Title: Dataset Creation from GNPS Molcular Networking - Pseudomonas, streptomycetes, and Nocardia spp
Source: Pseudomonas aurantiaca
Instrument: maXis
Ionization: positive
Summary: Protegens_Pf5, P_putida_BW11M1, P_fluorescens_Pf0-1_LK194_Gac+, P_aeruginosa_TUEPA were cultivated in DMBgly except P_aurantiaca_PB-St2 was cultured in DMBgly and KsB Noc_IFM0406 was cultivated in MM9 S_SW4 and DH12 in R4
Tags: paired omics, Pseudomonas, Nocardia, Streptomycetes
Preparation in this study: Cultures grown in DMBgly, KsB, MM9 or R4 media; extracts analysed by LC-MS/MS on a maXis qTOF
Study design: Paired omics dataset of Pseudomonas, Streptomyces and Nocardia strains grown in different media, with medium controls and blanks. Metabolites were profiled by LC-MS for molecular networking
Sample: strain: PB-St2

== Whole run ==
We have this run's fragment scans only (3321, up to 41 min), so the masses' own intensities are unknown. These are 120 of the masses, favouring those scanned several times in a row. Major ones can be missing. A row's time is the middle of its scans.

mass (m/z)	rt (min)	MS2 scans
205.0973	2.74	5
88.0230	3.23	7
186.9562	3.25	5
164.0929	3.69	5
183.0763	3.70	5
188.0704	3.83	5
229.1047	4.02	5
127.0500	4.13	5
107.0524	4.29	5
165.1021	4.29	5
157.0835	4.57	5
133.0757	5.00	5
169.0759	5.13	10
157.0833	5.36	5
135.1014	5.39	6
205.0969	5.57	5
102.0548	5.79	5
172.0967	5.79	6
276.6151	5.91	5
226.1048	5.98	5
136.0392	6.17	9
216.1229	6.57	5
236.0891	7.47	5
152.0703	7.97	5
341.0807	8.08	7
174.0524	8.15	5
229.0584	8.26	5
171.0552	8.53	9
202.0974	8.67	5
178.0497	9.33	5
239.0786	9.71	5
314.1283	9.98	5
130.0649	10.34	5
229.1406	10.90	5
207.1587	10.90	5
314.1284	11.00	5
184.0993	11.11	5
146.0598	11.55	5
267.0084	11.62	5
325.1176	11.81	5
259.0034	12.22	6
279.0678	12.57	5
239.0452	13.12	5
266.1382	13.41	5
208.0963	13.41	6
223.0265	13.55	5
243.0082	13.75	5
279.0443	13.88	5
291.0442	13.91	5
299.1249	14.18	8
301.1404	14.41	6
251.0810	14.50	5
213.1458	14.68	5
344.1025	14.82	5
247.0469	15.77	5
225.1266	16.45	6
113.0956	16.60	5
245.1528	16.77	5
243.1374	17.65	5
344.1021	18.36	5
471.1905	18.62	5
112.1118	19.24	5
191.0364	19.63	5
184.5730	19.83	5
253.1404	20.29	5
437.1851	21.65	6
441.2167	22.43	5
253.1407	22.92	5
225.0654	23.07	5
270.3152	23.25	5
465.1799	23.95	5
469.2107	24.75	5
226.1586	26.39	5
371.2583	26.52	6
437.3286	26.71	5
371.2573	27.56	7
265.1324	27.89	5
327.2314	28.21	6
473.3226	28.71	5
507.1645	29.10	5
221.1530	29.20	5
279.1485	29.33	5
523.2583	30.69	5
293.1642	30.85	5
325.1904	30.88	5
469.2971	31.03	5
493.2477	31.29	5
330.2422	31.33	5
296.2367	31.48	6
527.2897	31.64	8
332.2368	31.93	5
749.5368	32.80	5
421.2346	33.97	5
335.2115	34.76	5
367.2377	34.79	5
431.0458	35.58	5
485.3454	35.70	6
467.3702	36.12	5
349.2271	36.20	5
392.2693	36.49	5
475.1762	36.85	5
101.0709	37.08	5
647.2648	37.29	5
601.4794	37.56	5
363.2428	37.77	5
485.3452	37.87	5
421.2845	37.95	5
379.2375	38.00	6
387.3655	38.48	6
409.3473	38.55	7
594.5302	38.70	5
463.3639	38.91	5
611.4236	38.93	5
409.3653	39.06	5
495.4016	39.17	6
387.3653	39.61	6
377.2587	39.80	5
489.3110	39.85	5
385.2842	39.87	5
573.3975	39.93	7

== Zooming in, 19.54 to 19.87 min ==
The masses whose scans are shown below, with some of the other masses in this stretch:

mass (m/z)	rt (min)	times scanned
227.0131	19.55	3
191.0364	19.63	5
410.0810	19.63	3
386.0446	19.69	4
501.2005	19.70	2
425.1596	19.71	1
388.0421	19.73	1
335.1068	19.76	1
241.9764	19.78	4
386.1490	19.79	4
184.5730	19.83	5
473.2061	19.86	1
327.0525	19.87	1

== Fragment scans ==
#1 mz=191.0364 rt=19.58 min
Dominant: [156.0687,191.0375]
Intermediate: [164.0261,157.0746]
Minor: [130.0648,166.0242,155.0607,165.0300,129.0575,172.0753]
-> Fragment formulas: 164.0261 C9H7ClN+, 155.0607 C10H7N2+, 130.0648 C9H8N+. The ion is C10H8ClN2+. Possibly formed in the source.

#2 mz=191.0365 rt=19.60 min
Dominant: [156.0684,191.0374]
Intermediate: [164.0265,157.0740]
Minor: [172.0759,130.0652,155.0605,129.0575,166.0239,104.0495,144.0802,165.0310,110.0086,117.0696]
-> Assigned product ions: 164.0265 C9H7ClN+, 155.0605 C10H7N2+, 130.0652 C9H8N+, 104.0495 C7H6N+. The ion is C10H8ClN2+. Possibly formed in the source.

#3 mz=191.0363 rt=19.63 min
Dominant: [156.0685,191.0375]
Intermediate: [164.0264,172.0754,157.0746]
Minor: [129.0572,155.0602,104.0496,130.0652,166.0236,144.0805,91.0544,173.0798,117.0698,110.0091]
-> The ion is C10H8ClN2+. Possibly formed in the source.

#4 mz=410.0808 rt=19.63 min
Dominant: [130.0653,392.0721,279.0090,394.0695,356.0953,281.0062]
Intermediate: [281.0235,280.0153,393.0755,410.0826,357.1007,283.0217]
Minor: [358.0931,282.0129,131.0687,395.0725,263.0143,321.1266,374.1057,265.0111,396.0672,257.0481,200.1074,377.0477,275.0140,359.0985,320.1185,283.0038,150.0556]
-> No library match. Formula: undetermined. Losses from the precursor: H2O to 392.0721. By mass alone: 130.0653 C9H8N+.

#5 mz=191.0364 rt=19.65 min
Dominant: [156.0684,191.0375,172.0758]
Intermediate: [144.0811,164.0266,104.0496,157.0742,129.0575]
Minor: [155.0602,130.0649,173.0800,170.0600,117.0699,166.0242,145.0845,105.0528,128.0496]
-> Assigned product ions: 164.0266 C9H7ClN+, 104.0496 C7H6N+. The ion is C10H8ClN2+. Possibly formed in the source.

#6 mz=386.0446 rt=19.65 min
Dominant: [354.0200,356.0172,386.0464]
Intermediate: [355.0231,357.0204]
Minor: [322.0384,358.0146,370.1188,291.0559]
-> Peaks explained: 358.0146 C17H10Cl2N3O2+, 354.0200 C18H10Cl2N3O+. C19H14Cl2N3O2+; most likely C19H13Cl2N3O2 as [M+H]+. No structure assigned.

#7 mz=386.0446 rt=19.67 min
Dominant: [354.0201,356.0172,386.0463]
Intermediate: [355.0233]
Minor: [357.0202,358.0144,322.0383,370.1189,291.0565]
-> Assigned product ions: 358.0144 C17H10Cl2N3O2+, 354.0201 C18H10Cl2N3O+. C19H14Cl2N3O2+; most likely C19H13Cl2N3O2 as [M+H]+. No structure assigned.

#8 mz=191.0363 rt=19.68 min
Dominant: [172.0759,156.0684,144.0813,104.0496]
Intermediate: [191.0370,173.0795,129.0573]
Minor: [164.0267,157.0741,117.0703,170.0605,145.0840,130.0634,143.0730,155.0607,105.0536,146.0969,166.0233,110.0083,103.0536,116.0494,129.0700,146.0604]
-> Assigned product ions: 164.0267 C9H7ClN+, 104.0496 C7H6N+. The ion is C10H8ClN2+. Some main peaks are unassigned, so the spectrum may be mixed.

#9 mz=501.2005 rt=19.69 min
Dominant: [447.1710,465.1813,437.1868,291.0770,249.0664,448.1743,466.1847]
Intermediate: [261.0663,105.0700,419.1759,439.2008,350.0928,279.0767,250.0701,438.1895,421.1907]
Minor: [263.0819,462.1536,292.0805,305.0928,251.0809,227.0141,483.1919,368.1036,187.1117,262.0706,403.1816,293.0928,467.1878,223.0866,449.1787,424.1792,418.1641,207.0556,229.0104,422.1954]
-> Fragment formulas: 465.1813 C29H25N2O4+, 447.1710 C29H23N2O3+, 437.1868 C28H25N2O3+. C29H29N2O6+; most likely C29H28N2O6 as [M+H]+. No structure assigned.

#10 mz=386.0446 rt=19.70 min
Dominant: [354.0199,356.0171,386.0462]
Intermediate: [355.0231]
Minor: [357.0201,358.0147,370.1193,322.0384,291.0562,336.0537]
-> Assigned ions: 358.0147 C17H10Cl2N3O2+, 354.0199 C18H10Cl2N3O+. C19H14Cl2N3O2+; most likely C19H13Cl2N3O2 as [M+H]+. No structure assigned.

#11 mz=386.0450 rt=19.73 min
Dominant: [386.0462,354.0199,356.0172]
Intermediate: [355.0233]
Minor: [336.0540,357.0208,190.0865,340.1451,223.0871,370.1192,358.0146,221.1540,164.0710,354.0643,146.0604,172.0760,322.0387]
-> Peaks explained: 354.0199 C18H10Cl2N3O+, 336.0540 C18H11ClN3O2+, 223.0871 C14H11N2O+, 190.0865 C11H12NO2+. C19H14Cl2N3O2+; most likely C19H13Cl2N3O2 as [M+H]+. No structure assigned.

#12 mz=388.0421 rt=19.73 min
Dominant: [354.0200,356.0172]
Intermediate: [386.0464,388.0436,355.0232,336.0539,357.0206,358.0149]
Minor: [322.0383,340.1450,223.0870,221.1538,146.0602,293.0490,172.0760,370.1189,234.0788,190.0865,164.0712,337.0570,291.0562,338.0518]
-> Tentative composition C19H14Cl2N3O2+. What was isolated is the M+2 isotope of that ion.

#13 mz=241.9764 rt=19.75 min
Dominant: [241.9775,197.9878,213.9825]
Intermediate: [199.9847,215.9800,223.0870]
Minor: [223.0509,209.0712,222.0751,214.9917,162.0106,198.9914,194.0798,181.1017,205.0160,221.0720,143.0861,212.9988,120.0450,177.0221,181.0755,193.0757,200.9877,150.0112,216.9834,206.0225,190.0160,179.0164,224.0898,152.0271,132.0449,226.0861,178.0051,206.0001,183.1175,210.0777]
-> Peaks explained: 213.9825 C9H6Cl2NO+, 197.9878 C9H6Cl2N+, 162.0106 C9H5ClN+, 150.0112 C8H5ClN+, 120.0450 C7H6NO+. C10H6Cl2NO2+; most likely C10H5Cl2NO2 as [M+H]+. No structure assigned.

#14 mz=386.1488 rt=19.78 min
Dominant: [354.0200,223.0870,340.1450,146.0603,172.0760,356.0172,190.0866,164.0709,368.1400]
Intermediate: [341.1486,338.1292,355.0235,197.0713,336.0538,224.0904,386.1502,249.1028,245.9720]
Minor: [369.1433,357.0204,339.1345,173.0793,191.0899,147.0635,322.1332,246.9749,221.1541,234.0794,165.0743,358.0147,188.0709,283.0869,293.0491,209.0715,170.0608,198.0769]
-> Probably not a sample metabolite as such: calcium adduct ion, CaC16H28NO7+.

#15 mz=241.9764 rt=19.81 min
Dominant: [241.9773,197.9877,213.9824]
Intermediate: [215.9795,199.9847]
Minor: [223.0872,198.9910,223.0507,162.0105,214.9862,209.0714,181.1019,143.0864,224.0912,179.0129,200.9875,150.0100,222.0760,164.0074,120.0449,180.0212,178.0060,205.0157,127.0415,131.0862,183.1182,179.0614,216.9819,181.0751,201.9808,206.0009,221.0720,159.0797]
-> Fragment formulas: 213.9824 C9H6Cl2NO+, 197.9877 C9H6Cl2N+, 162.0105 C9H5ClN+, 150.0100 C8H5ClN+. C10H6Cl2NO2+; most likely C10H5Cl2NO2 as [M+H]+. No structure assigned.

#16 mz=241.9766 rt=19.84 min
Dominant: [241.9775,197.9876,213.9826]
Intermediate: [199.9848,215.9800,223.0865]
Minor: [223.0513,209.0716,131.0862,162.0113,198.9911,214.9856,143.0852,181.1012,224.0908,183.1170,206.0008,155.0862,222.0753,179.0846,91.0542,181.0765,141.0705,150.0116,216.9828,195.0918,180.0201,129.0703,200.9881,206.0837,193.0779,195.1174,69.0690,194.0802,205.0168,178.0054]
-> Fragment formulas: 213.9826 C9H6Cl2NO+, 206.0008 C10H5ClNO2+, 197.9876 C9H6Cl2N+, 162.0113 C9H5ClN+. C10H6Cl2NO2+; most likely C10H5Cl2NO2 as [M+H]+. No structure assigned.

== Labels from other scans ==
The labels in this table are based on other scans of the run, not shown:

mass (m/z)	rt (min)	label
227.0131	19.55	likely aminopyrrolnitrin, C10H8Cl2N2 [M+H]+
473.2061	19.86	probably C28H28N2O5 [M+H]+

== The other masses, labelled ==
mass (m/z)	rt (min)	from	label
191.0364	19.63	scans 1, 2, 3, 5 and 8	C10H8ClN2+
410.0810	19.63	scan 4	unassigned
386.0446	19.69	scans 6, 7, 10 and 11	probably C19H13Cl2N3O2 [M+H]+
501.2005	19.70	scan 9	probably C29H28N2O6 [M+H]+
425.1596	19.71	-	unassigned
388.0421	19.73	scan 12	perhaps an isotope peak of C19H14Cl2N3O2+
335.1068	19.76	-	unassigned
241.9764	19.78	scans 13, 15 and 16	probably C10H5Cl2NO2 [M+H]+
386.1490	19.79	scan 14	probably a calcium adduct ion
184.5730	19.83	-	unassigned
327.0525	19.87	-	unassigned